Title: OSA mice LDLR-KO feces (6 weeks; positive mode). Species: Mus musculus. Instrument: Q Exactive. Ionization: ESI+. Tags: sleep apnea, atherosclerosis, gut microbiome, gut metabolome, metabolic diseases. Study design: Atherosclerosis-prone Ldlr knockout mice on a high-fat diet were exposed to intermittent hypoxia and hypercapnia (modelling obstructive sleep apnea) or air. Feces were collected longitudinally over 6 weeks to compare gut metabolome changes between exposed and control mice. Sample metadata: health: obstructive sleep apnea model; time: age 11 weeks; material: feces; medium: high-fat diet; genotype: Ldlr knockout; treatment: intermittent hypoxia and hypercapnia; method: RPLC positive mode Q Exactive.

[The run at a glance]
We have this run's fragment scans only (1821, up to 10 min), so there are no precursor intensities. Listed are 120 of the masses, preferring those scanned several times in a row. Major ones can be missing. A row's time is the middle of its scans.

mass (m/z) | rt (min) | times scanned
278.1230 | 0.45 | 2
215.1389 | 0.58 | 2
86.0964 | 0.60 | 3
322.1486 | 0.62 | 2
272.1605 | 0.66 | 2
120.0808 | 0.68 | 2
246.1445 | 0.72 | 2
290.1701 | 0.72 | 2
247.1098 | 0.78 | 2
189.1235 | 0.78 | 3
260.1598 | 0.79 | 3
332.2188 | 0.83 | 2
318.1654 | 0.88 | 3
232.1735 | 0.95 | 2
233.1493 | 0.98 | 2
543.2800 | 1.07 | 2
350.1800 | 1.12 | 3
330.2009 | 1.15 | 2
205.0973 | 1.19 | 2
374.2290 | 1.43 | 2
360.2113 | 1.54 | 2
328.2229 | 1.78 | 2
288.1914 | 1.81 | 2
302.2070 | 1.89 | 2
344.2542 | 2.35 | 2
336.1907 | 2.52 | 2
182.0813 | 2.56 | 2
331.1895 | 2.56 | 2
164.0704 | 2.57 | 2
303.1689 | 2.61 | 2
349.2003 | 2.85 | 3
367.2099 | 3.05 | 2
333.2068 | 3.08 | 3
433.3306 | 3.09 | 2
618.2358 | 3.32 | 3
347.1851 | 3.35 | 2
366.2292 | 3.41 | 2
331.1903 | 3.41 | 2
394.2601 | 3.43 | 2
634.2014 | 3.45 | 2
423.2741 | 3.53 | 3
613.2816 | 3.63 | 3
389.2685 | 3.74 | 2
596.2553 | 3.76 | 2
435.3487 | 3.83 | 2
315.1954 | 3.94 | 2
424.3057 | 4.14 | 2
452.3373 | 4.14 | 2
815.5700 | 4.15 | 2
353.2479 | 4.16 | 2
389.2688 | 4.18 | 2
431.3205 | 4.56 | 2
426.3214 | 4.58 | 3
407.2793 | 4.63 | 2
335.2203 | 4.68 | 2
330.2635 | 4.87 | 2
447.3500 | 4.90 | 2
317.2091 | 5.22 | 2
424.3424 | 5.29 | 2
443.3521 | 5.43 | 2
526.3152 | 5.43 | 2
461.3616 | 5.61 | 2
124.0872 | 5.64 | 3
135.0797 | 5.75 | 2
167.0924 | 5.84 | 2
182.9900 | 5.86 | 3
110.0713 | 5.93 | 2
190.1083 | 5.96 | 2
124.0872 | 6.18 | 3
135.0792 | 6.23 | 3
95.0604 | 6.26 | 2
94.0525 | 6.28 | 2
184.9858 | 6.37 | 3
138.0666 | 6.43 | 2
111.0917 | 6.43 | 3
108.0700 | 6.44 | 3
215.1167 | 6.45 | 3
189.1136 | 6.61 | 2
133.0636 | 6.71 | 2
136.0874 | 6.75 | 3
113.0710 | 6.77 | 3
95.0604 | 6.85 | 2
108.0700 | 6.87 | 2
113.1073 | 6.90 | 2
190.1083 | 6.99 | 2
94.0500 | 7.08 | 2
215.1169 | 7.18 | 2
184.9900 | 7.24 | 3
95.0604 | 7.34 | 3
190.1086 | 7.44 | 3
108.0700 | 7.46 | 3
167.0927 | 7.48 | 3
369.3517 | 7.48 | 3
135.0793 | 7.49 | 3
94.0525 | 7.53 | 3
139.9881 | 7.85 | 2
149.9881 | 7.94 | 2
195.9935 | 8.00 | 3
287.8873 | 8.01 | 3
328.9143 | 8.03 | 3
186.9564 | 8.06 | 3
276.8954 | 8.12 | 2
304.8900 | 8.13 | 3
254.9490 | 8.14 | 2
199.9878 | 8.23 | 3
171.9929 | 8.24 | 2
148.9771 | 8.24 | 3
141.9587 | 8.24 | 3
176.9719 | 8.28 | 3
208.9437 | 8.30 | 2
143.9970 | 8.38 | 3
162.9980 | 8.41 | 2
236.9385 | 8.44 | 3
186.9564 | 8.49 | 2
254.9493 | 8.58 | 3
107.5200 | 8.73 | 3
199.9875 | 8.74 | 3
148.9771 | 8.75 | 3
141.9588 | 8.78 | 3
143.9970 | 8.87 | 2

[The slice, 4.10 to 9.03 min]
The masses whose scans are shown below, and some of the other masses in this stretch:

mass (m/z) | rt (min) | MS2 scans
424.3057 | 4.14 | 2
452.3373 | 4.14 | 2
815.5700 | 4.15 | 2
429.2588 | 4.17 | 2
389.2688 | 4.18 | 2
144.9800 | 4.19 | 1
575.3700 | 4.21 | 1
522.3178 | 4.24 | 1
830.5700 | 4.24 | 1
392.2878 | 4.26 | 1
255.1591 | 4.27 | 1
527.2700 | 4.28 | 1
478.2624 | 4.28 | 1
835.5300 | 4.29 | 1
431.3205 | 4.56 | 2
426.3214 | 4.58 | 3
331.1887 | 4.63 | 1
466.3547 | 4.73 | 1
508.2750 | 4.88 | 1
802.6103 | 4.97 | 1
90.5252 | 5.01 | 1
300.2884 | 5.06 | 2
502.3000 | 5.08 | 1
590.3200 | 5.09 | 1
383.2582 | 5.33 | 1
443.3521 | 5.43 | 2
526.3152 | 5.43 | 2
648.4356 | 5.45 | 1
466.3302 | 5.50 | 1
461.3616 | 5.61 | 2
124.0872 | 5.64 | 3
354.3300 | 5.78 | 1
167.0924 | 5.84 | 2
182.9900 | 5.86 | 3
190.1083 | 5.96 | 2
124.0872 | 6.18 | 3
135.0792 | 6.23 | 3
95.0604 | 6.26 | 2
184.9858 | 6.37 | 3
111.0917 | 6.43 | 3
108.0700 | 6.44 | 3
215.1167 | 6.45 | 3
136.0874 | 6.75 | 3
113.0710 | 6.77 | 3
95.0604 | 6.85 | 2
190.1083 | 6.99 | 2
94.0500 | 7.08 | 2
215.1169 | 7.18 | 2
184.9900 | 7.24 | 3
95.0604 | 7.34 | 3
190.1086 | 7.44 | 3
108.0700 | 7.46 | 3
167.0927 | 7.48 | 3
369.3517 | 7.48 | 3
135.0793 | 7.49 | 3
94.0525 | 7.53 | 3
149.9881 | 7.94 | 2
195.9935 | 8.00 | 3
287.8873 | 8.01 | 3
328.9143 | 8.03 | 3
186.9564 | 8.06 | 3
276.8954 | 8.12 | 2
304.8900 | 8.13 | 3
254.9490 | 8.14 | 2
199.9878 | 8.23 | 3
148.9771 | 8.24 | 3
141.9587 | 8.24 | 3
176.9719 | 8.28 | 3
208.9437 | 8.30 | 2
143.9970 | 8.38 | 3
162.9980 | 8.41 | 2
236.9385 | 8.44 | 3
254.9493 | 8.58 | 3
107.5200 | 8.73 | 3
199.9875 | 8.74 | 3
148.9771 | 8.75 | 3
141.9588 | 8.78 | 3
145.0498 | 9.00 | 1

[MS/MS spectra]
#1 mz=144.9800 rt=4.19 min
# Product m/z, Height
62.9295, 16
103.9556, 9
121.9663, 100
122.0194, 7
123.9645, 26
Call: Reads as inorganic or metal-containing ion. Estimated probability 0.80.

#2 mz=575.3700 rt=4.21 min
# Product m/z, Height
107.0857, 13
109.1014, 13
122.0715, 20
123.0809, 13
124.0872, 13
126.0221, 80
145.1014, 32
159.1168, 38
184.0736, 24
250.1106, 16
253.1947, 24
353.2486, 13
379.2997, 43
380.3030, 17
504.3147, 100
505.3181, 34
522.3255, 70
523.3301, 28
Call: Peaks explained: 504.3147 C29H46NO4S+, 126.0221 C2H8NO3S+. [M+NH4]+ of C29H51NO7S; a weak lead is CC(CCCC(C)C1CCC2C3C(O)CC4CC(O)CCC4(C)C3CC(O)C12C)C(=O)NCCS(=O)(=O)O or something close to it. Estimated probability 0.52. Likely class: Steroids and steroid derivatives.
Ranked candidates for C29H51NO7S [M+NH4]+: CC(CCCC(C)C1CCC2C3C(O)CC4CC(O)CCC4(C)C3CC(O)C12C)C(=O)NCCS(=O)(=O)O, p=27%; CC(CCCC(C)C1CCC2C3C(O)CC4CC(O)CC(O)C4(C)C3CCC12C)C(=O)NCCS(=O)(=O)O, p=3%; something else, p=70%

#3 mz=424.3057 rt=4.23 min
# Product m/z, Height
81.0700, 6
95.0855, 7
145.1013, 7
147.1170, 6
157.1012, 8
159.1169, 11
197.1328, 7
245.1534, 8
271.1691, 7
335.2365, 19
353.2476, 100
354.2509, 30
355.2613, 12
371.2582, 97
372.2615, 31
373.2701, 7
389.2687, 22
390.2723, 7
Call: Assigned ions: 371.2582 C24H35O3+, 353.2476 C24H33O2+. [M+NH4]+ of C24H38O5; probably 3-Dehydrocholic acid, CC(CCC(=O)O)C1CCC2C3C(O)CC4CC(=O)CCC4(C)C3CC(O)C12C or a near isomer. Estimated probability 0.86. Likely class: Steroids and steroid derivatives.
Ranked candidates for C24H38O5 [M+NH4]+: 3-Dehydrocholic acid, CC(CCC(=O)O)C1CCC2C3C(O)CC4CC(=O)CCC4(C)C3CC(O)C12C, p=38%; something else, p=62%

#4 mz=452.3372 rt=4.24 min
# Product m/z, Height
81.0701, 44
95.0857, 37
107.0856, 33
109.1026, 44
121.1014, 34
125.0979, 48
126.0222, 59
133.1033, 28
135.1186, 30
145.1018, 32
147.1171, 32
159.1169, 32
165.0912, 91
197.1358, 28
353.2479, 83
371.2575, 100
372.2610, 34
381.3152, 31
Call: Fragments: 371.2575 C24H35O3+, 353.2479 C24H33O2+, 165.0912 C10H13O2+. Tentative composition C26H46NO5+. Estimated probability 0.54.

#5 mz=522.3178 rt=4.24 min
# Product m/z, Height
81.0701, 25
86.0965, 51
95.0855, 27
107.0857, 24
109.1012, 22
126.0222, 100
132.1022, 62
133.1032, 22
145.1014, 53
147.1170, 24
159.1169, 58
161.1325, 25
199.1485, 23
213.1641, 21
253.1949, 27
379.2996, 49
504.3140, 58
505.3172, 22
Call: Candidate ion formulas, none certain: C27H44N3O7+ 0.12. Fragments with one fitting formula: 161.1325 C12H17+, 159.1169 C12H15+, 145.1014 C11H13+, 95.0855 C7H11+, 86.0965 C5H12N+. Possible markers: 86.0965 (leucine or isoleucine immonium).

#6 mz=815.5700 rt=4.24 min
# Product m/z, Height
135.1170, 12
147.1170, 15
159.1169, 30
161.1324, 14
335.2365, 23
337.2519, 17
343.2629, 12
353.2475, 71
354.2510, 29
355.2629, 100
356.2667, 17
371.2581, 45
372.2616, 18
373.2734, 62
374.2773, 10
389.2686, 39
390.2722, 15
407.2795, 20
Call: Fragments with one fitting formula: 161.1324 C12H17+, 159.1169 C12H15+, 147.1170 C11H15+, 135.1170 C10H15+.

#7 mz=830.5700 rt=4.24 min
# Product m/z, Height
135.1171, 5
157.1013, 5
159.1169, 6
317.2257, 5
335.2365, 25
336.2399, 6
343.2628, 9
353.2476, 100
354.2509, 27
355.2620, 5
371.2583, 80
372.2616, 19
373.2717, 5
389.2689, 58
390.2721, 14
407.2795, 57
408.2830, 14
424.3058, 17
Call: Fragments with one fitting formula: 159.1169 C12H15+, 157.1013 C12H13+.

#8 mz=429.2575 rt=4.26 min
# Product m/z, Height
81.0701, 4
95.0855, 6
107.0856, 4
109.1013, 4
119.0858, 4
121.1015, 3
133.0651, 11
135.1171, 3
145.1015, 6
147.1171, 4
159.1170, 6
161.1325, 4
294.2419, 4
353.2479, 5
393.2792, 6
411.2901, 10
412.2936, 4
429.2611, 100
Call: Comes out with scan 3, and the two masses fit one molecule, C24H38O5, as [M+NH4]+ there and [M+Na]+ here. The ion is then C24H38NaO5+.
Ranked candidates for C24H38O5 [M+Na]+: 3-Dehydrocholic acid, CC(CCC(=O)O)C1CCC2C3C(O)CC4CC(=O)CCC4(C)C3CC(O)C12C, p=19%; 3alpha,6beta,7beta-Trihydroxy-5beta-chol-22-en-24-oic Acid, CC(C=CC(=O)O)C1CCC2C3C(O)C(O)C4CC(O)CCC4(C)C3CCC12C, p=4%; something else, p=77%

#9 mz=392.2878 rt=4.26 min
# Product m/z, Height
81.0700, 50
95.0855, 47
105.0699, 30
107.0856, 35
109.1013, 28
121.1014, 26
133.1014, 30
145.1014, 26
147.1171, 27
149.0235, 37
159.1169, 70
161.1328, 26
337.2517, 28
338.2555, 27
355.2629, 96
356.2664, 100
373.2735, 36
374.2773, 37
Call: Likely formula C24H38O4 ([M+H]+, ion C24H39O4+). Estimated probability 0.76. Likely class: Steroids and steroid derivatives. What was isolated is the M+1 isotope of that ion.

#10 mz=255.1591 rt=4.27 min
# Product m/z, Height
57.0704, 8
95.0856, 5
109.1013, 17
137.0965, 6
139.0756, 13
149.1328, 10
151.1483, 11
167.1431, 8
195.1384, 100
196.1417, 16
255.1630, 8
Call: Assigned ions: 195.1384 C12H19O2+, 139.0756 C8H11O2+, 109.1013 C8H13+. Likely formula C14H22O4 ([M+H]+, ion C14H23O4+). Estimated probability 0.90.

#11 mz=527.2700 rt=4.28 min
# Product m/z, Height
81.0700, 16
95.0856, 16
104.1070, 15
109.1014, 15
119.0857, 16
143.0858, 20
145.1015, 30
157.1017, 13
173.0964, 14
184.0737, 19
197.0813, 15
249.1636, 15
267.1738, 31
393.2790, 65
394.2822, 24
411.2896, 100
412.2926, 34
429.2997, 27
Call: Fragments: 267.1738 C19H23O+, 145.1015 C11H13+. Likely formula C27H42O8S ([M+H]+, ion C27H43O8S+). Estimated probability 0.76. Likely class: Steroids and steroid derivatives.

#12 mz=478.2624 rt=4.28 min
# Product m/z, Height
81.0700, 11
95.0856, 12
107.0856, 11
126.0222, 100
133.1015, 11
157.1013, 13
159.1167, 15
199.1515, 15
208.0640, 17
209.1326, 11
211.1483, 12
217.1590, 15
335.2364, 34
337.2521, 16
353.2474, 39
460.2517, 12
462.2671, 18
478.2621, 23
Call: [M+H-2H2O]+ of C26H43NO7S; probably CC(CCC(=O)NCCS(=O)(=O)O)C1CCC2C3C(O)CC4CC(=O)CCC4(C)C3CC(O)C12C or a near isomer. Estimated probability 0.78. Likely class: Steroids and steroid derivatives.

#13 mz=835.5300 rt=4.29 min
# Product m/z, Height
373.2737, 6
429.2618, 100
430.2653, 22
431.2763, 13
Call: Tentative composition C48H76NaO10+. Estimated probability 0.85. Likely class: Steroids and steroid derivatives.

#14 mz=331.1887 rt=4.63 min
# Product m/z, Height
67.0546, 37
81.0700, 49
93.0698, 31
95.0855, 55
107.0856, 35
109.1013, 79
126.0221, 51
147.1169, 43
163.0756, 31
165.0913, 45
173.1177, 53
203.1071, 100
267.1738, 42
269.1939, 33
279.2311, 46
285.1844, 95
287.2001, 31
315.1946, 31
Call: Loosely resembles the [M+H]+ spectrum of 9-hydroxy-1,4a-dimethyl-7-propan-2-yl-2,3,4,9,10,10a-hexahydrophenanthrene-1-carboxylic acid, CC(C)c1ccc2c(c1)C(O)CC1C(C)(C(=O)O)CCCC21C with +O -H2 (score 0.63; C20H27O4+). Candidate ion formulas, none certain: C20H27O4+ 0.37. Losses from the precursor: CO2 to 287.2001, CH2O2 to 285.1844, CH2O2 + H2O to 267.1738. Fragments with one fitting formula: 147.1169 C11H15+, 109.1013 C8H13+, 95.0855 C7H11+, 81.0700 C6H9+, 67.0546 C5H7+.

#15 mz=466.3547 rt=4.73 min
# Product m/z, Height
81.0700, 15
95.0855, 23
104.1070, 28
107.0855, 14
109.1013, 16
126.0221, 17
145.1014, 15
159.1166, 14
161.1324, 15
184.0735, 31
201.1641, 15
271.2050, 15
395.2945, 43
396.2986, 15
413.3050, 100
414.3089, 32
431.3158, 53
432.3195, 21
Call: Candidate ion formulas, none certain: C27H48NO5+ 0.18. Losses from the precursor: H2O + NH3 to 431.3158. Fragments with one fitting formula: 145.1014 C11H13+, 109.1013 C8H13+, 104.1070 C5H14NO+, 95.0855 C7H11+, 81.0700 C6H9+. Possible markers: 104.1070 (choline).

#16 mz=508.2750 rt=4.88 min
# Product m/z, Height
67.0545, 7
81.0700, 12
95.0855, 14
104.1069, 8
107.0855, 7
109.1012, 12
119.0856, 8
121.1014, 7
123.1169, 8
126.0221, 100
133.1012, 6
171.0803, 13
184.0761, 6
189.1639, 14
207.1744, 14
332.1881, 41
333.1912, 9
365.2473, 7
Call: Tentative composition C27H42NO6S+. Estimated probability 0.74.

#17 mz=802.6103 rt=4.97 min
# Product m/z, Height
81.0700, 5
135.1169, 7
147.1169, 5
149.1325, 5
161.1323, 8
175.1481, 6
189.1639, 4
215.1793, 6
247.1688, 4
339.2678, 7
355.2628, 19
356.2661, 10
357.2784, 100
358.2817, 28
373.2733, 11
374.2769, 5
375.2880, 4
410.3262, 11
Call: Fragments with one fitting formula: 161.1323 C12H17+, 149.1325 C11H17+, 147.1169 C11H15+, 135.1169 C10H15+.

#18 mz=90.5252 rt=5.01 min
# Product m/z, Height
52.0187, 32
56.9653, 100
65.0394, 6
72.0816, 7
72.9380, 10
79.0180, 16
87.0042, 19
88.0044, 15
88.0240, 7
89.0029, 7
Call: No confident match or formula.

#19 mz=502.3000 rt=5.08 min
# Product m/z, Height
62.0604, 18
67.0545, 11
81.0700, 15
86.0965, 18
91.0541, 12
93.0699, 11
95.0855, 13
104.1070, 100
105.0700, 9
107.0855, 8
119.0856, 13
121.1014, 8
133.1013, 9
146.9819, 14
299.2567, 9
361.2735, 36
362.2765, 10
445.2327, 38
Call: Candidate ion formulas, none certain: C25H44NO9+ 0.44. Fragments with one fitting formula: 104.1070 C5H14NO+, 95.0855 C7H11+, 86.0965 C5H12N+, 81.0700 C6H9+, 62.0604 C2H8NO+. Possible markers: 104.1070 (choline), 86.0965 (leucine or isoleucine immonium).

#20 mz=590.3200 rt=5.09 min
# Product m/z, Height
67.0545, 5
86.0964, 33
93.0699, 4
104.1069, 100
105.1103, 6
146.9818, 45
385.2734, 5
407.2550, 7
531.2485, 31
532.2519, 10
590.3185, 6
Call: Fragments: 146.9818 C2H5NaO4P+, 104.1069 C5H14NO+. A weak lead: LPC 22:6, C30H50NO7P, [M+Na]+. Estimated probability 0.69.

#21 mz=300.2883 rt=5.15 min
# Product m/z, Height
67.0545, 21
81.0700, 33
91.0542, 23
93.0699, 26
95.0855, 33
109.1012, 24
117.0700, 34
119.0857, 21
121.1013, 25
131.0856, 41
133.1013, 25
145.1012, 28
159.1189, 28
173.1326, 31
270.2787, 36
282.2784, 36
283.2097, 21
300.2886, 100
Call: Candidate ion formulas, none certain: C18H38NO2+ 0.78. The first would be C18H37NO2 as [M+H]+. Under C18H38NO2+: assigned ions: 282.2784 C18H36NO+, 270.2787 C17H36NO+. Losses from the precursor: H2O to 282.2784, CH2O to 270.2787.

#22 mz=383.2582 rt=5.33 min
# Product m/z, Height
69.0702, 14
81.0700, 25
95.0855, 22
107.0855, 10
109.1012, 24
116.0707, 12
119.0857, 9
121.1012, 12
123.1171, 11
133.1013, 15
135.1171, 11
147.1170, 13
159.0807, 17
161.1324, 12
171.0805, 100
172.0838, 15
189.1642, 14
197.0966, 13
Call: Fragments with one fitting formula: 133.1013 C10H13+, 109.1012 C8H13+, 95.0855 C7H11+, 81.0700 C6H9+, 69.0702 C5H9+.

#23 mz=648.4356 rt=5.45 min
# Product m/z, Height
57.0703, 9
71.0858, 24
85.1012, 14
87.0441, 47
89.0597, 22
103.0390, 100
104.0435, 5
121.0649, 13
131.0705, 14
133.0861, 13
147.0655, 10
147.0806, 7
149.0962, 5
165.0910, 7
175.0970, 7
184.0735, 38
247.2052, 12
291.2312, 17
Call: Fragments with one fitting formula: 103.0390 C4H7O3+, 89.0597 C4H9O2+, 87.0441 C4H7O2+, 85.1012 C6H13+, 71.0858 C5H11+. Possible markers: 89.0597 (polyethylene glycol unit).

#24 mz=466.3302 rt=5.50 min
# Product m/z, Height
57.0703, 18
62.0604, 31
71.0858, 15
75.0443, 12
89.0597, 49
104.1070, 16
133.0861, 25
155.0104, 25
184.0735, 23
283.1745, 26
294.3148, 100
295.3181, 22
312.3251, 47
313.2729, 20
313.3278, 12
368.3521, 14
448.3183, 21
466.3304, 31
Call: Peaks explained: 312.3251 C20H42NO+, 294.3148 C20H40N+, 155.0104 C3H8O5P+, 62.0604 C2H8NO+. Likely formula C23H48NO6P ([M+H]+, ion C23H49NO6P+). Estimated probability 0.92. Likely class: Glycerophospholipids.

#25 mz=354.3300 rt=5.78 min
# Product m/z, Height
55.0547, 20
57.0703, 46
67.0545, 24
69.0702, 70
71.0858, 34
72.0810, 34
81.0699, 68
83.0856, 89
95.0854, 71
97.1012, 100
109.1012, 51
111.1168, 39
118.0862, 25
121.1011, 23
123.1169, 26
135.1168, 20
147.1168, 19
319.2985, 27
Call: Fragments with one fitting formula: 97.1012 C7H13+, 95.0854 C7H11+, 83.0856 C6H11+, 81.0699 C6H9+, 69.0702 C5H9+.

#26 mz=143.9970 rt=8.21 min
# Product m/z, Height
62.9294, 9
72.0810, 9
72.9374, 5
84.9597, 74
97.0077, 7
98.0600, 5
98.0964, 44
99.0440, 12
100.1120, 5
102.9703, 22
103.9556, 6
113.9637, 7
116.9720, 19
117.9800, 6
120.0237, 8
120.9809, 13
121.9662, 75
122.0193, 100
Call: No confident match or formula.

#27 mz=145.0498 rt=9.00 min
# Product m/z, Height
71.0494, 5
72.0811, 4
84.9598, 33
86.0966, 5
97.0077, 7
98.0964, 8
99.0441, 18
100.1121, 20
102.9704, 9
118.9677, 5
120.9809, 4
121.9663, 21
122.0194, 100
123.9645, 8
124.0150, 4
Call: Assigned ions: 99.0441 C5H7O2+, 71.0494 C4H7O+. Composition C6H9O4+; not identified further. Some main peaks are unassigned, so the spectrum may be mixed.

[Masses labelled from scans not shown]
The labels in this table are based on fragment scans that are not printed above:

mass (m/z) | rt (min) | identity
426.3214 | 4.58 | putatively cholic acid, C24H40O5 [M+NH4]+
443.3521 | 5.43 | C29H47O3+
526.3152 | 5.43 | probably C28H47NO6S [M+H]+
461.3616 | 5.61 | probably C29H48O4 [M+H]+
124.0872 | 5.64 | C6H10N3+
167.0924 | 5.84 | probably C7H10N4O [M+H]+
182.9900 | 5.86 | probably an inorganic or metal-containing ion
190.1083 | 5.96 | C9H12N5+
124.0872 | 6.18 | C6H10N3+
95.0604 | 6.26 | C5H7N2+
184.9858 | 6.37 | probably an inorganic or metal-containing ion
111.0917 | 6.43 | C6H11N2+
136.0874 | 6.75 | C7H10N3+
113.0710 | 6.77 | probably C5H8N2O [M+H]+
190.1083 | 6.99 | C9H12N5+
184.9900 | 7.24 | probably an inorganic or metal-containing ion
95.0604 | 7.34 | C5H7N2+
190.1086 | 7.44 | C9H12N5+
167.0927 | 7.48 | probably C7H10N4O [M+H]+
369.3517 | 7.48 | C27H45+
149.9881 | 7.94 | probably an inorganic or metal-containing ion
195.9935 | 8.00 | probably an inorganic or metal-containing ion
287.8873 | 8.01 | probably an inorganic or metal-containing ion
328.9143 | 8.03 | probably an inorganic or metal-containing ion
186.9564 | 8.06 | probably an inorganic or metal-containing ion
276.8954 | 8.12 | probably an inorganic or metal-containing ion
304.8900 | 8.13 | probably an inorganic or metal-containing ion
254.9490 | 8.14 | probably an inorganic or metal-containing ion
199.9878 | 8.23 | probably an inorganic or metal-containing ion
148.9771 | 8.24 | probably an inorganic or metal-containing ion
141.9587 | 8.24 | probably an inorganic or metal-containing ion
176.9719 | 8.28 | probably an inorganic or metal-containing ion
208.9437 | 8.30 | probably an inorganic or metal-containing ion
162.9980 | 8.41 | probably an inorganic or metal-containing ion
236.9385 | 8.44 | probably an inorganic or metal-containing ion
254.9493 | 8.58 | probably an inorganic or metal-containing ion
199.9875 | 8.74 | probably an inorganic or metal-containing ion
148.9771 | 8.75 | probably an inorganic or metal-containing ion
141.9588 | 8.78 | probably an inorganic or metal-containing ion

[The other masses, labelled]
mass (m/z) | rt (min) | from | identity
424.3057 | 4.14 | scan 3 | likely 3-Dehydrocholic acid or an isomer, C24H38O5 [M+NH4]+
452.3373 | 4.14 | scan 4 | tentatively C26H46NO5+
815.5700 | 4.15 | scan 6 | unassigned
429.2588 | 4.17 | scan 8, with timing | probably [M+Na]+ of the molecule that gives 424.3057 (likely 3-Dehydrocholic acid or an isomer)
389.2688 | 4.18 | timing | probably [M+H-H2O]+ of the molecule that gives 424.3057 (likely 3-Dehydrocholic acid or an isomer)
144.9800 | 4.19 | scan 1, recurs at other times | probably an inorganic or metal-containing ion (perhaps background, or a peak's tail)
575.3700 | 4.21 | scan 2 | tentatively CC(CCCC(C)C1CCC2C3C(O)CC4CC(O)CCC4(C)C3CC(O)C12C)C(=O)NCCS(=O)(=O)O or an isomer, C29H51NO7S [M+NH4]+
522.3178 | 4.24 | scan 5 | unassigned
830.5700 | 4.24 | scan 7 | unassigned
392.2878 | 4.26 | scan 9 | perhaps an isotope peak of C24H39O4+
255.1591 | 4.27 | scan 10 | probably C14H22O4 [M+H]+
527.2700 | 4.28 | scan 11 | probably C27H42O8S [M+H]+
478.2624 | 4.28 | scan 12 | likely CC(CCC(=O)NCCS(=O)(=O)O)C1CCC2C3C(O)CC4CC(=O)CCC4(C)C3CC(O)C12C or an isomer, C26H43NO7S [M+H-2H2O]+
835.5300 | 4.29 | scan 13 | tentatively C48H76NaO10+
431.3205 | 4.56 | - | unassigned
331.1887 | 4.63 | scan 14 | unassigned
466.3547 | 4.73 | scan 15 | unassigned
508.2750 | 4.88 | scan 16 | tentatively C27H42NO6S+
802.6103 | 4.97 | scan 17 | unassigned
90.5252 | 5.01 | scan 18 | unassigned
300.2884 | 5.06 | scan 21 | unassigned
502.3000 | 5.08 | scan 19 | unassigned
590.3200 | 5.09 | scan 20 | tentatively LPC 22:6, C30H50NO7P [M+Na]+
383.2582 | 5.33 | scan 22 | unassigned
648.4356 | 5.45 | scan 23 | unassigned
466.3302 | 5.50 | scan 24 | probably C23H48NO6P [M+H]+
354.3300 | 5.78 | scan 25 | unassigned
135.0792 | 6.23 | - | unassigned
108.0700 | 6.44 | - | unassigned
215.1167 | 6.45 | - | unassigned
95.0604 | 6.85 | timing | probably [M+H-H2O]+ of the molecule that gives 113.0710 (C5H8N2O)
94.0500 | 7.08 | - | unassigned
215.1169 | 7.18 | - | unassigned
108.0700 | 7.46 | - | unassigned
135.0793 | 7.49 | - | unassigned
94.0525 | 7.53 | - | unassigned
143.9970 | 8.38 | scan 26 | unassigned
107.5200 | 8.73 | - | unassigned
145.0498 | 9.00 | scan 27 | probably C6H9O4+ (the spectrum may be mixed)

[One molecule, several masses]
- At 4.14 min, 3 masses probably come from one molecule, likely 3-Dehydrocholic acid or an isomer (C24H38O5): 424.3057 [M+NH4]+, 429.2588 [M+Na]+ and 389.2688 [M+H-H2O]+.
- At 6.77 min, 2 masses probably come from one molecule, C5H8N2O: 113.0710 [M+H]+ and 95.0604 [M+H-H2O]+.